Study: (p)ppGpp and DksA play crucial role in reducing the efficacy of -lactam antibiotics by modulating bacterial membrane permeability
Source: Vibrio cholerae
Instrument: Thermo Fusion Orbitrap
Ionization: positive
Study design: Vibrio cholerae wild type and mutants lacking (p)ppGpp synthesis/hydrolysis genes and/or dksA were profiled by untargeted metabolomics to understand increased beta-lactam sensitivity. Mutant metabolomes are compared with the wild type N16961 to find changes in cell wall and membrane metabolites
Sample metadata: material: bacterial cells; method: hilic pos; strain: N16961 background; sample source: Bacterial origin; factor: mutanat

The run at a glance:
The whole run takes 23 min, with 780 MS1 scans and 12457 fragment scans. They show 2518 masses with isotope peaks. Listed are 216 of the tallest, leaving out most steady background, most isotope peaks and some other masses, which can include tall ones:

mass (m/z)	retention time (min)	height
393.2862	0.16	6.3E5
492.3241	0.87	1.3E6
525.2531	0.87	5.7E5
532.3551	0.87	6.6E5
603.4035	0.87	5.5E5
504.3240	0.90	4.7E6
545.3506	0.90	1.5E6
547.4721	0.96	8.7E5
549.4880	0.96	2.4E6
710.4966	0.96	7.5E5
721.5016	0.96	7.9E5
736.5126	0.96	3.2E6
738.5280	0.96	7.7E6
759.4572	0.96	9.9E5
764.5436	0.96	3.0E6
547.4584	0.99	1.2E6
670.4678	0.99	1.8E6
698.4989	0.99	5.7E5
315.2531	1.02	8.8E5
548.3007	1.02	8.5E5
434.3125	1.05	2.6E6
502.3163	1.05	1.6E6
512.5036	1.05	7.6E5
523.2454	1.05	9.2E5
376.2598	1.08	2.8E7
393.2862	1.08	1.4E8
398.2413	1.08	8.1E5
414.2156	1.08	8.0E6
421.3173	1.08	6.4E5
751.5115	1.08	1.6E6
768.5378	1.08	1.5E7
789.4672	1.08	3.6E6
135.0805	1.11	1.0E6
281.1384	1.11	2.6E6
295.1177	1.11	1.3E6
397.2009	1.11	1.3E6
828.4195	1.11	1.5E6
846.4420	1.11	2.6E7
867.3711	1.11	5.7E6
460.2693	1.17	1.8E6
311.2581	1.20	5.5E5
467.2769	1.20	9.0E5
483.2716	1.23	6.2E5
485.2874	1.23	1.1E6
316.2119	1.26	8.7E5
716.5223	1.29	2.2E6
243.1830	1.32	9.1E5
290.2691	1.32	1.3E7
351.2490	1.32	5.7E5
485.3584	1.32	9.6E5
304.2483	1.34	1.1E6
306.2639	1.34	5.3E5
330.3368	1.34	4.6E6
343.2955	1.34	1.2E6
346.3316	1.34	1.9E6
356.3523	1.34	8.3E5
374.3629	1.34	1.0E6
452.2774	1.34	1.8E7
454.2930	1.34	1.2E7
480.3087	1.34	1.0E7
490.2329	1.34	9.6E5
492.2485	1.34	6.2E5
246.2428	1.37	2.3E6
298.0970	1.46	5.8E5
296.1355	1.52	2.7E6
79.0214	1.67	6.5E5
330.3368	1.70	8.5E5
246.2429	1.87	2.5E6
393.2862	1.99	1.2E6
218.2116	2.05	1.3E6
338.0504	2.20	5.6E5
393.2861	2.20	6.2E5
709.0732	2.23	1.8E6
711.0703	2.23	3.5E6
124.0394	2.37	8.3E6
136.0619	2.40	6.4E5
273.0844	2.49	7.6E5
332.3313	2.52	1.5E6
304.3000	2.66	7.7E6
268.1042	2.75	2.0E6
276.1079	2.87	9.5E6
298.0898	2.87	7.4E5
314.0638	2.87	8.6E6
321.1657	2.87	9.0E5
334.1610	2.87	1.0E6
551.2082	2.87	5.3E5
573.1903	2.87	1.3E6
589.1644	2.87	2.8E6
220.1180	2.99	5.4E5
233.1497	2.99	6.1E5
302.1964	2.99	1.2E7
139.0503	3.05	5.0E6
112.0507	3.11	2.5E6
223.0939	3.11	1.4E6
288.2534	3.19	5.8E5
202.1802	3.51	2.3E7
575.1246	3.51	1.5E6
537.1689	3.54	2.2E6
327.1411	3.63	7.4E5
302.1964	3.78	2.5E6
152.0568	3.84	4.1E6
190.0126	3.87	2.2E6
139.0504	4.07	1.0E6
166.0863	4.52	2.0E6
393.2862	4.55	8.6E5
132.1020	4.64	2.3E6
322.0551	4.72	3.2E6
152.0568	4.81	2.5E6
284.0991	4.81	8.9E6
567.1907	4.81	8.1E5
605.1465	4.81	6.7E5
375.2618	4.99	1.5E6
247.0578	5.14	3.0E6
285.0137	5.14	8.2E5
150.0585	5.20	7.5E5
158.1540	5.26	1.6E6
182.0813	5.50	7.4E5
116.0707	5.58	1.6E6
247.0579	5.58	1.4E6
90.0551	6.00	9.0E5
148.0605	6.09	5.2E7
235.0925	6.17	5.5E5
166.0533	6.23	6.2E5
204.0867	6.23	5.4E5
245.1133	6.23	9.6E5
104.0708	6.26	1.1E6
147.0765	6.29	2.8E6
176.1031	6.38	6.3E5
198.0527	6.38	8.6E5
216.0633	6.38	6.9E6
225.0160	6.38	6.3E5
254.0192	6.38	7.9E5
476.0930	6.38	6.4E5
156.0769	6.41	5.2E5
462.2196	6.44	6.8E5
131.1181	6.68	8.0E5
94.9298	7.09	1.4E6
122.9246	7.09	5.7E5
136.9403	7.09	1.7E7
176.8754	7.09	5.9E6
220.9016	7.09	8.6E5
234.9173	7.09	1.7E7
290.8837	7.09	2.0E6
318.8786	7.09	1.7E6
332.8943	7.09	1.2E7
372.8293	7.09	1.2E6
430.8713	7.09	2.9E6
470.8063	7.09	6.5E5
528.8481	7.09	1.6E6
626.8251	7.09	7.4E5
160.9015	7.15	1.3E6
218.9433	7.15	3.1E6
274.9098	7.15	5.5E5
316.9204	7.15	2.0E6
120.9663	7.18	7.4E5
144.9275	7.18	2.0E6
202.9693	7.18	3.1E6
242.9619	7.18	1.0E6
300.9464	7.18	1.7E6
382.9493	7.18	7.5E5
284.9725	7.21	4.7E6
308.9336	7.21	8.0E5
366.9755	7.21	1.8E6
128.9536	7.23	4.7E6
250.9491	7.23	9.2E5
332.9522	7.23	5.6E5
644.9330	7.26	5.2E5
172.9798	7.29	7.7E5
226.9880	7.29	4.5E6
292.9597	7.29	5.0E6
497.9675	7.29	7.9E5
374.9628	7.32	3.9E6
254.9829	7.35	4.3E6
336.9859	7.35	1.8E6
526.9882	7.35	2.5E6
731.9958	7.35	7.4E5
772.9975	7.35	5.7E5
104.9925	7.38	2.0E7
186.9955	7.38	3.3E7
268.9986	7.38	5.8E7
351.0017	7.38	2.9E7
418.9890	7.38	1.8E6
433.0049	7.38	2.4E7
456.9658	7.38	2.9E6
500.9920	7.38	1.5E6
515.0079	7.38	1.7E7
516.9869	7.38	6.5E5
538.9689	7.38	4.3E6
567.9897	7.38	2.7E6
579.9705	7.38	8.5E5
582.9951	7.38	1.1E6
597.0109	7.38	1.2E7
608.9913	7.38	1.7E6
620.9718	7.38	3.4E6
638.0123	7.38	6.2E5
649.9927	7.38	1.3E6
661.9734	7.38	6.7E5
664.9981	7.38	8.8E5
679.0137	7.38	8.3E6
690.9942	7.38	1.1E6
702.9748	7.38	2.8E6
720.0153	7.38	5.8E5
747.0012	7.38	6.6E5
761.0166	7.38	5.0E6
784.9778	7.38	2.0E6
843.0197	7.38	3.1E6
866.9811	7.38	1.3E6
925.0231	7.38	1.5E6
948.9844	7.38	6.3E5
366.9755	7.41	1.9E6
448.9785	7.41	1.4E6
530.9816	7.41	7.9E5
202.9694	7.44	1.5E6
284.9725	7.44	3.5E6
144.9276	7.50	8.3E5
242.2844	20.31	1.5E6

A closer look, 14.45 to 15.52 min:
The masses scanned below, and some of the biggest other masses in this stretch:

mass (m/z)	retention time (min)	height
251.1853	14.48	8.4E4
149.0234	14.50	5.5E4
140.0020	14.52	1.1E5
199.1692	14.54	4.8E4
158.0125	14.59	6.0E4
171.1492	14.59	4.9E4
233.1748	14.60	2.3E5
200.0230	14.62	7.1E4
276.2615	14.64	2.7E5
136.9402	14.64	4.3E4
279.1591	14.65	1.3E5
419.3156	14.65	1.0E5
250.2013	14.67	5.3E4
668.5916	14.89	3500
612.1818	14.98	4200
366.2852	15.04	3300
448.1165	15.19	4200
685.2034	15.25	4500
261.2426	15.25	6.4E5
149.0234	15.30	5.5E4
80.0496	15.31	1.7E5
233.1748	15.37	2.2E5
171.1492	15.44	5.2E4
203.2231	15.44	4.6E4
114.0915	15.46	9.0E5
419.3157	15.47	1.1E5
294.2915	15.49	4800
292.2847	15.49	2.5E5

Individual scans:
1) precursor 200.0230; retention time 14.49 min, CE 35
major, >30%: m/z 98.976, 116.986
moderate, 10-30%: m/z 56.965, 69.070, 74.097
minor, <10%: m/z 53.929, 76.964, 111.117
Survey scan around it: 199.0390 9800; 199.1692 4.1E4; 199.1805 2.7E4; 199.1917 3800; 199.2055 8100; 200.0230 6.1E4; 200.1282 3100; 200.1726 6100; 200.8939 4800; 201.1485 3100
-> Reads as inorganic or metal-containing ion.

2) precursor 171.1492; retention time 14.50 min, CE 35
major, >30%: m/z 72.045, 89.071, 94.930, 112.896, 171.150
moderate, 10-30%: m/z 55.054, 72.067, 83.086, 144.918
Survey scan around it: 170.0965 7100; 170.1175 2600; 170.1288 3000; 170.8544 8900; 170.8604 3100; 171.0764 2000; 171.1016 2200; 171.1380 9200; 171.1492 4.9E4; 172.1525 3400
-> Tentatively 3-Cyclohexyl-1,1-dimethylurea, CN(C)C(=O)NC1CCCCC1 (C9H18N2O, [M+H]+).
Chance of each structure for C9H18N2O [M+H]+:
3-Cyclohexyl-1,1-dimethylurea, CN(C)C(=O)NC1CCCCC1 (0.60)
N,N,4,4,6-pentamethyl-5,6-dihydro-1,3-oxazin-2-amine, CC1CC(C)(C)N=C(N(C)C)O1 (0.05)
none of these (0.35)
Peak formulas, by exact mass:
m/z 171.150 precursor
m/z 89.071 C3H9N2O+ (loss of C6H10)
m/z 83.086 C6H11+ (loss of C3H8N2O)
m/z 72.045 C3H6NO+ (loss of C6H13N)
m/z 55.054 C4H7+

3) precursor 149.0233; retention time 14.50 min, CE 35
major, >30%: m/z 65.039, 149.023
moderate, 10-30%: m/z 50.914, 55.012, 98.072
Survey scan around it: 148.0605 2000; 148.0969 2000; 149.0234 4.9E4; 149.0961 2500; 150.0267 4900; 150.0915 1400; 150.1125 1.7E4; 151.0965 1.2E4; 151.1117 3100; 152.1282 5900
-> Composition C8H5O3+; not identified further. Possibly formed in the source.

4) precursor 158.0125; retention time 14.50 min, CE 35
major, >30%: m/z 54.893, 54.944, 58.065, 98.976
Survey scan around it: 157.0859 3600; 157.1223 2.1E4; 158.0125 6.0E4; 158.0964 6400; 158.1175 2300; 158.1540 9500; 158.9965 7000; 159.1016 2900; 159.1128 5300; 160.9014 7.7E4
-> Reads as inorganic or metal-containing ion.

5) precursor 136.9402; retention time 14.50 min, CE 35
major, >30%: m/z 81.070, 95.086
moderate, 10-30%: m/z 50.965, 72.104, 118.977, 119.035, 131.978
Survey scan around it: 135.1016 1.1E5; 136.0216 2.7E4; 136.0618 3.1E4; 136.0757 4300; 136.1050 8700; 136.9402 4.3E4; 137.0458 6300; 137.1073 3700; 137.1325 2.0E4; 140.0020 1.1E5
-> No confident match or formula.

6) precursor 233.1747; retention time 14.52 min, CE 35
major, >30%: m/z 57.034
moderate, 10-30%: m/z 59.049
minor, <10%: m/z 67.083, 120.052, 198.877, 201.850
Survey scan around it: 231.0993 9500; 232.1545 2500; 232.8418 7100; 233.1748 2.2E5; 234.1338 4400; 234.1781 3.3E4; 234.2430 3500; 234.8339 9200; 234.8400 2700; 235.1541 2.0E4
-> Best ion formula, uncertain: C12H25O4+.
Chance of each structure:
Tetrapropylene glycol, CC(O)COC(C)COC(C)COC(C)CO as [M+H-H2O]+ (0.05)
CC=COC(C)COCC(C)OCC(C)O as [M+H]+ (in silico) (0.05)
none of these (0.90)
Peak formulas, by exact mass:
m/z 59.049 C3H7O+
m/z 57.034 C3H5O+

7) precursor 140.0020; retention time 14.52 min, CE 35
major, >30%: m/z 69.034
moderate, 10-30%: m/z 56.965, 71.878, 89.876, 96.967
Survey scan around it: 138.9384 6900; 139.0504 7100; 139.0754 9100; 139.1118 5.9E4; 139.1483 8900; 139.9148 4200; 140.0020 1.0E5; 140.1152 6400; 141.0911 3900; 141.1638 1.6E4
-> Reads as inorganic or metal-containing ion.

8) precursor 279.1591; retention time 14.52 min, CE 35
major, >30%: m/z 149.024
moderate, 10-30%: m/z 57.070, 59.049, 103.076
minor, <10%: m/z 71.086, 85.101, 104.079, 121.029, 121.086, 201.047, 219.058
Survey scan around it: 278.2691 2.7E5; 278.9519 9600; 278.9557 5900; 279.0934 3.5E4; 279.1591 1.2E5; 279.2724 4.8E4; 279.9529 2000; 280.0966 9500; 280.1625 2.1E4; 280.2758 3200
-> Likely formula C16H22O4 ([M+H]+, ion C16H23O4+). Class: Benzene and substituted derivatives.
Chance of each structure for C16H22O4 [M+H]+:
Dibutyl phthalate, CCCCOC(=O)c1ccccc1C(=O)OCCCC (0.27)
Octyl hydrogen phthalate, CCCCCCCCOC(=O)c1ccccc1C(=O)O (0.10)
Diisobutyl phthalate, CC(C)COC(=O)c1ccccc1C(=O)OCC(C)C (0.07)
none of these (0.56)
Peak formulas, by exact mass:
m/z 149.024 C8H5O3+
m/z 121.086 C5H13O3+
m/z 121.029 C7H5O2+
m/z 103.076 C5H11O2+
m/z 85.101 C6H13+
m/z 71.086 C5H11+
m/z 59.049 C3H7O+
m/z 57.070 C4H9+

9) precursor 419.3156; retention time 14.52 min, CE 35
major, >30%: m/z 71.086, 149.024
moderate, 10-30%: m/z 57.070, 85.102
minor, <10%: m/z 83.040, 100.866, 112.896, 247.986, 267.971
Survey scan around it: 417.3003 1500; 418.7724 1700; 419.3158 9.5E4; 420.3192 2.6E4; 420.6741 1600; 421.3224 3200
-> Tentative formulas, best first: C26H43O4+, score 0.89. If C26H43O4+: fragment formulas: 149.024 C8H5O3+, 85.102 C6H13+, 71.086 C5H11+, 57.070 C4H9+. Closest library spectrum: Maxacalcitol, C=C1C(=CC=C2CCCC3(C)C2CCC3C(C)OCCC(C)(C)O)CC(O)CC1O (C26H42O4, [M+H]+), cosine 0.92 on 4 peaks; too weak to name it.

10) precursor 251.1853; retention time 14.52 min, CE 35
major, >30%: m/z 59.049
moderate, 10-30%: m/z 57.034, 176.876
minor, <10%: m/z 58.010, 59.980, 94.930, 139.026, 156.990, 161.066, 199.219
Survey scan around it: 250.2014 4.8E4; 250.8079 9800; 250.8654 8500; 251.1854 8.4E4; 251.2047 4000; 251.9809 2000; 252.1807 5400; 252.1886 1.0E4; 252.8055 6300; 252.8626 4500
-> Tentatively Tetrapropylene glycol, CC(O)COC(C)COC(C)COC(C)CO (C12H26O5, [M+H]+). Class: Organooxygen compounds. This scan alone may not settle the call.
Chance of each structure for C12H26O5 [M+H]+:
Tetrapropylene glycol, CC(O)COC(C)COC(C)COC(C)CO (0.66)
CC(O)COC(C)COCC(C)OCC(C)O (0.04)
none of these (0.30)
Peak formulas, by exact mass:
m/z 59.049 C3H7O+
m/z 57.034 C3H5O+

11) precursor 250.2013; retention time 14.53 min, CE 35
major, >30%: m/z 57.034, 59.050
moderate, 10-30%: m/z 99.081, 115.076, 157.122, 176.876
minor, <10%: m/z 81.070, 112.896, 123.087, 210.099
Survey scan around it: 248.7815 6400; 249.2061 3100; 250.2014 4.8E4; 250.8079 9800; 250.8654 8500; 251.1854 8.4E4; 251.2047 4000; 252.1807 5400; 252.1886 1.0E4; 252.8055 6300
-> Best ion formula, uncertain: C12H28NO4+.
Chance of each structure for C12H24O4 [M+NH4]+:
C=CCOCC(C)OCC(C)OCC(C)O (0.31)
2-[2-(2-prop-2-enoxypropoxy)propoxy]propan-1-ol, C=CCOC(C)COC(C)COC(C)CO (0.05)
none of these (0.64)
Peak formulas, by exact mass:
m/z 157.122 C9H17O2+
m/z 115.076 C6H11O2+
m/z 99.081 C6H11O+
m/z 81.070 C6H9+
m/z 59.050 C3H7O+
m/z 57.034 C3H5O+

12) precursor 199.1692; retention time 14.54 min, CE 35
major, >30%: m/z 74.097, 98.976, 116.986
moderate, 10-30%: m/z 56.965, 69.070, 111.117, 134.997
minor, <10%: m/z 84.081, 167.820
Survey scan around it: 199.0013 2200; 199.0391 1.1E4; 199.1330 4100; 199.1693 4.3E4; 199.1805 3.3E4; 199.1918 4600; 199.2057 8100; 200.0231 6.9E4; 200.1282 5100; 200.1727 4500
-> Best ion formula, uncertain: C12H23O2+. Some main peaks are unassigned, so the spectrum may be mixed. The spectrum may be mixed.

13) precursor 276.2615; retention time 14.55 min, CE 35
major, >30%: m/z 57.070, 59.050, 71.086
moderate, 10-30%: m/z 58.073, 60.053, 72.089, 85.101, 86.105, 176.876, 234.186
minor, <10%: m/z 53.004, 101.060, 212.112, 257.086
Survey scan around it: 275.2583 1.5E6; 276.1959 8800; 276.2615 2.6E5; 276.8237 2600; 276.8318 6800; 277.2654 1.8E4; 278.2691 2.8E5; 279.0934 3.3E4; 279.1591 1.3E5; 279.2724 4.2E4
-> Likely formula C16H34O3 ([M+H]+, ion C16H35O3+). What was isolated is the M+1 isotope of that ion.

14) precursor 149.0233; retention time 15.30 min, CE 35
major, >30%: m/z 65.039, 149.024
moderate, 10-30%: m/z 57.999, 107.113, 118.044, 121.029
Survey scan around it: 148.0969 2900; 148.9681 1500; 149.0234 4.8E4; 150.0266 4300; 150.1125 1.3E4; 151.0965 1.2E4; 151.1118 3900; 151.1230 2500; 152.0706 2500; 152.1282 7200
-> Composition C8H5O3+; not identified further. Possibly formed in the source.
Peak formulas, by exact mass:
m/z 149.024 precursor
m/z 121.029 C7H5O2+ (loss of CO)
m/z 65.039 C5H5+ (loss of C3O3)

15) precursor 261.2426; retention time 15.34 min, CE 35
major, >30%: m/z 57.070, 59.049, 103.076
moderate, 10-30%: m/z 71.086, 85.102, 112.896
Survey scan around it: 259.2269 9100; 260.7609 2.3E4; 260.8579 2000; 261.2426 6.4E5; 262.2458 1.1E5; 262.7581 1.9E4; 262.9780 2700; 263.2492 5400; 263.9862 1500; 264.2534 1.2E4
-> Likely formula C15H32O3 ([M+H]+, ion C15H33O3+). Class: Organooxygen compounds.
Chance of each structure for C15H32O3 [M+H]+:
1-[2-(2-methoxyethoxy)ethoxy]decane, CCCCCCCCCCOCCOCCOC (0.45)
none of these (0.55)
Peak formulas, by exact mass:
m/z 103.076 C5H11O2+
m/z 85.102 C6H13+
m/z 71.086 C5H11+
m/z 59.049 C3H7O+
m/z 57.070 C4H9+

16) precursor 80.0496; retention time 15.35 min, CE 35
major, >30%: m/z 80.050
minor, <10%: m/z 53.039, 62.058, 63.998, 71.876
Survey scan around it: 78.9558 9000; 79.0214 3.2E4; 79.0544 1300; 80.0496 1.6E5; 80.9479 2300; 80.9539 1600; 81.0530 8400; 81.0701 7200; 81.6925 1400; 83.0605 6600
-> Composition C5H6N+; not identified further. Possibly formed in the source.
Peak formulas, by exact mass:
m/z 80.050 precursor
m/z 53.039 C4H5+ (loss of HCN)

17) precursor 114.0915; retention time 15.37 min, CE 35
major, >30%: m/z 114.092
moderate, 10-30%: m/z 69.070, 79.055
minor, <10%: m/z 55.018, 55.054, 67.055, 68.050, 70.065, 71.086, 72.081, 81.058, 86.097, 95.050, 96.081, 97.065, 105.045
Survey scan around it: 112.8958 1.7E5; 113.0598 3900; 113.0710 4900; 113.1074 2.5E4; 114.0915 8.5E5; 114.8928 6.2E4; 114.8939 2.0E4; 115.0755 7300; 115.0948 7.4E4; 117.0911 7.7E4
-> Composition C6H12NO+; not identified further.
Peak formulas, by exact mass:
m/z 114.092 precursor
m/z 97.065 C6H9O+ (loss of NH3)
m/z 96.081 C6H10N+ (loss of H2O)
m/z 86.097 C5H12N+ (loss of CO)
m/z 79.055 C6H7+ (loss of H2O + NH3)
m/z 72.081 C4H10N+ (loss of C2H2O)
m/z 71.086 C5H11+ (loss of HNCO)
m/z 70.065 C4H8N+ (loss of C2H4O)
m/z 69.070 C5H9+ (loss of CH3NO)
m/z 68.050 C4H6N+ (loss of C2H6O)
m/z 67.055 C5H7+ (loss of CH5NO)
m/z 55.054 C4H7+ (loss of C2H5NO)
m/z 55.018 C3H3O+ (loss of C3H9N)

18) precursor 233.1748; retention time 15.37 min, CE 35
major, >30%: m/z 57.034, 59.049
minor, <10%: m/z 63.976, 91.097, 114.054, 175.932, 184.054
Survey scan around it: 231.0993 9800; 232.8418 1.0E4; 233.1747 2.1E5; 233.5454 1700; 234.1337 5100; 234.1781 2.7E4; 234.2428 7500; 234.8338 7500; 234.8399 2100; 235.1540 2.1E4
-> Composition C12H25O4+; not identified further.
Chance of each structure:
CC=COCC(C)OCC(C)OCC(C)O as [M+H]+ (0.05)
Tetrapropylene glycol, CC(O)COC(C)COC(C)COC(C)CO as [M+H-H2O]+ (0.04)
CC=COC(C)COCC(C)OCC(C)O as [M+H]+ (in silico) (0.03)
none of these (0.88)
Peak formulas, by exact mass:
m/z 59.049 C3H7O+
m/z 57.034 C3H5O+

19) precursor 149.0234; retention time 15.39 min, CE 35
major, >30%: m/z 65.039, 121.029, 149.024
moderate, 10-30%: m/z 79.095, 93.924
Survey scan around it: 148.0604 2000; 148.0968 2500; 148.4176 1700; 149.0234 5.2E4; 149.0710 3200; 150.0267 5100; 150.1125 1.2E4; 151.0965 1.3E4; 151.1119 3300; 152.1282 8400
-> Composition C8H5O3+; not identified further.
Peak formulas, by exact mass:
m/z 149.024 precursor
m/z 121.029 C7H5O2+ (loss of CO)
m/z 65.039 C5H5+ (loss of C3O3)

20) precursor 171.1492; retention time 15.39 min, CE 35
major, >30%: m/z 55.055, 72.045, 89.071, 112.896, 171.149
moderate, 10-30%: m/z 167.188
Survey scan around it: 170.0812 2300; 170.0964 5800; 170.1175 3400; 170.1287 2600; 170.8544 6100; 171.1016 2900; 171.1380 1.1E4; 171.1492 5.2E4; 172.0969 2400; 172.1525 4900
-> Likely formula C9H18N2O ([M+H]+, ion C9H19N2O+).
Chance of each structure for C9H18N2O [M+H]+:
3-Cyclohexyl-1,1-dimethylurea, CN(C)C(=O)NC1CCCCC1 (0.25)
none of these (0.75)
Peak formulas, by exact mass:
m/z 171.149 precursor
m/z 89.071 C3H9N2O+ (loss of C6H10)
m/z 72.045 C3H6NO+ (loss of C6H13N)
m/z 55.055 C4H7+

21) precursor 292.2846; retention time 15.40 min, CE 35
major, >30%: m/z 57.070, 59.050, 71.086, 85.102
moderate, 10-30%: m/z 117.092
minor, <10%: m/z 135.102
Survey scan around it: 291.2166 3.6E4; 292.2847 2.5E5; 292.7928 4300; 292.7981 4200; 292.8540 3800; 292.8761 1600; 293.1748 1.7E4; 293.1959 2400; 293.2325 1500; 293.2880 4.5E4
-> Likely formula C16H34O3 ([M+NH4]+, ion C16H38NO3+).
Peak formulas, by exact mass:
m/z 135.102 C6H15O3+
m/z 117.092 C6H13O2+
m/z 85.102 C6H13+
m/z 71.086 C5H11+
m/z 59.050 C3H7O+
m/z 57.070 C4H9+

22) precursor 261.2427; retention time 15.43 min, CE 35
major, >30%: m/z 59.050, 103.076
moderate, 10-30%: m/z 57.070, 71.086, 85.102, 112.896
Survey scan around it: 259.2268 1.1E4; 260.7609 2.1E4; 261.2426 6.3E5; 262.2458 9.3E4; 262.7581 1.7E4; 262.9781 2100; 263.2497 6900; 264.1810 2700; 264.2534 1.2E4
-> Likely formula C15H32O3 ([M+H]+, ion C15H33O3+). Class: Organooxygen compounds.
Chance of each structure for C15H32O3 [M+H]+:
1-[2-(2-methoxyethoxy)ethoxy]decane, CCCCCCCCCCOCCOCCOC (0.45)
none of these (0.55)
Peak formulas, by exact mass:
m/z 103.076 C5H11O2+
m/z 85.102 C6H13+
m/z 71.086 C5H11+
m/z 59.050 C3H7O+
m/z 57.070 C4H9+

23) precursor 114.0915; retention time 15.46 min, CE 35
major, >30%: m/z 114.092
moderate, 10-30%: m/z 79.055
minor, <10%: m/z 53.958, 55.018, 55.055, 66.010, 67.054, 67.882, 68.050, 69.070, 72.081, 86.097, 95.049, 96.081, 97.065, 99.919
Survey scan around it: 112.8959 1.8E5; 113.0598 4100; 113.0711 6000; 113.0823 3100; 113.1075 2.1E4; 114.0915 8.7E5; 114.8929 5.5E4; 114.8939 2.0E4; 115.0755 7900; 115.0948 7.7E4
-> Composition C6H12NO+; not identified further.
Peak formulas, by exact mass:
m/z 114.092 precursor
m/z 97.065 C6H9O+ (loss of NH3)
m/z 96.081 C6H10N+ (loss of H2O)
m/z 86.097 C5H12N+ (loss of CO)
m/z 79.055 C6H7+ (loss of H2O + NH3)
m/z 72.081 C4H10N+ (loss of C2H2O)
m/z 69.070 C5H9+ (loss of CH3NO)
m/z 68.050 C4H6N+ (loss of C2H6O)
m/z 67.054 C5H7+ (loss of CH5NO)
m/z 55.055 C4H7+ (loss of C2H5NO)
m/z 55.018 C3H3O+ (loss of C3H9N)

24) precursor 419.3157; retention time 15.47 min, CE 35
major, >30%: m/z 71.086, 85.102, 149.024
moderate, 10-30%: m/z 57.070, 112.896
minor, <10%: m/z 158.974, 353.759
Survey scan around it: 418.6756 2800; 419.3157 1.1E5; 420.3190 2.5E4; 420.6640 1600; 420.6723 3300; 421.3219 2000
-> Precursor ion composition C26H43O4+; no structure assigned.
Peak formulas, by exact mass:
m/z 149.024 C8H5O3+
m/z 85.102 C6H13+
m/z 71.086 C5H11+
m/z 57.070 C4H9+

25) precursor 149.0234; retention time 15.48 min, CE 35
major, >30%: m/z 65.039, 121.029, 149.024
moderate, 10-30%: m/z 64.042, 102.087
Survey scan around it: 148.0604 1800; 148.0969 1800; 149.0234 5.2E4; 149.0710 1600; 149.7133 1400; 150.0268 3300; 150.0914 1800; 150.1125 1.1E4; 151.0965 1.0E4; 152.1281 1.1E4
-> Composition C8H5O3+; not identified further.
Peak formulas, by exact mass:
m/z 149.024 precursor
m/z 121.029 C7H5O2+ (loss of CO)
m/z 65.039 C5H5+ (loss of C3O3)

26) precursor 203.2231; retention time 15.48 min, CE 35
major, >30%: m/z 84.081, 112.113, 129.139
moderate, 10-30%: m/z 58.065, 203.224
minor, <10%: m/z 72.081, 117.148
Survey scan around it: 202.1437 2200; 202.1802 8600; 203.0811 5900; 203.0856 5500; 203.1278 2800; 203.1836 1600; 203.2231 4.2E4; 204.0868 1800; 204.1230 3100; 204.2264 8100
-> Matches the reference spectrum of Spermine. Formula C10H26N4, ion [M+H]+, structure NCCCNCCCCNCCCN.
Peak formulas, by exact mass:
m/z 203.224 precursor
m/z 129.139 C7H17N2+ (piece *CCCCNCCCN)
m/z 84.081 C5H10N+
m/z 72.081 C4H10N+
m/z 58.065 C3H8N+

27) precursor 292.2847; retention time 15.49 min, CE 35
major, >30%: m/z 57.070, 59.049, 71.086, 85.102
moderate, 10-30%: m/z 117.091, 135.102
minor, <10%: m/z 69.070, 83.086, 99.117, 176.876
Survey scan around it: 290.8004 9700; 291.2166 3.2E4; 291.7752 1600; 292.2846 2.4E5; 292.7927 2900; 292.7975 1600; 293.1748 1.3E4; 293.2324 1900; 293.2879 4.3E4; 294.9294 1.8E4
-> Likely formula C16H34O3 ([M+NH4]+, ion C16H38NO3+).
Peak formulas, by exact mass:
m/z 135.102 C6H15O3+
m/z 117.091 C6H13O2+
m/z 85.102 C6H13+
m/z 83.086 C6H11+
m/z 71.086 C5H11+
m/z 69.070 C5H9+
m/z 59.049 C3H7O+
m/z 57.070 C4H9+

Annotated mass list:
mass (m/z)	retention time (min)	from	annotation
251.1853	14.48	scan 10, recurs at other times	tentatively Tetrapropylene glycol, C12H26O5 [M+H]+, usually a lab contaminant (perhaps background, or a peak's tail)
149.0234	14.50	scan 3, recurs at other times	probably C8H5O3+ (perhaps background, or a peak's tail)
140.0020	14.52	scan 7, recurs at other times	probably an inorganic or metal-containing ion (perhaps background, or a peak's tail)
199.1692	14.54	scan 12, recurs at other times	tentatively C12H23O2+ (the spectrum may be mixed) (perhaps background, or a peak's tail)
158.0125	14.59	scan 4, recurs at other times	probably an inorganic or metal-containing ion (perhaps background, or a peak's tail)
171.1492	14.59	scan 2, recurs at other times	tentatively 3-Cyclohexyl-1,1-dimethylurea, C9H18N2O [M+H]+ (perhaps background, or a peak's tail)
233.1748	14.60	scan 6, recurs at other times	tentatively C12H25O4+ (perhaps background, or a peak's tail)
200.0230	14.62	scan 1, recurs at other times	probably an inorganic or metal-containing ion (perhaps background, or a peak's tail)
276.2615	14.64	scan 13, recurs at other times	perhaps an isotope peak of C16H35O3+ (perhaps background, or a peak's tail)
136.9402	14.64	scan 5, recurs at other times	unassigned (perhaps background, or a peak's tail)
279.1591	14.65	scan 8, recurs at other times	probably C16H22O4 [M+H]+ (perhaps background, or a peak's tail)
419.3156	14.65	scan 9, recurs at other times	unassigned (perhaps background, or a peak's tail)
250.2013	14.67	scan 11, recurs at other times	tentatively C12H28NO4+ (perhaps background, or a peak's tail)
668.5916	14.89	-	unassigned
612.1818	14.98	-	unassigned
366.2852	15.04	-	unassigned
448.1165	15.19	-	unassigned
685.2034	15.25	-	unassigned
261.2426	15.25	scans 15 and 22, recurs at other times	probably C15H32O3 [M+H]+ (perhaps background, or a peak's tail)
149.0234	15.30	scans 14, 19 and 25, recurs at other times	C8H5O3+ (perhaps background, or a peak's tail)
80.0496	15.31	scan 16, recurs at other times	C5H6N+ (perhaps background, or a peak's tail)
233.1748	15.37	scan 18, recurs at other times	C12H25O4+ (perhaps background, or a peak's tail)
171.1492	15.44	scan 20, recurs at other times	probably C9H18N2O [M+H]+ (perhaps background, or a peak's tail)
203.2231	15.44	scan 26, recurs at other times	putatively Spermine, C10H26N4 [M+H]+ (perhaps background, or a peak's tail)
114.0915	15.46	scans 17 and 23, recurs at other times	C6H12NO+ (perhaps background, or a peak's tail)
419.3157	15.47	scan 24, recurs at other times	C26H43O4+ (perhaps background, or a peak's tail)
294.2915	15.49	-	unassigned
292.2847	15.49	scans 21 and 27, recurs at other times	probably C16H34O3 [M+NH4]+ (perhaps background, or a peak's tail)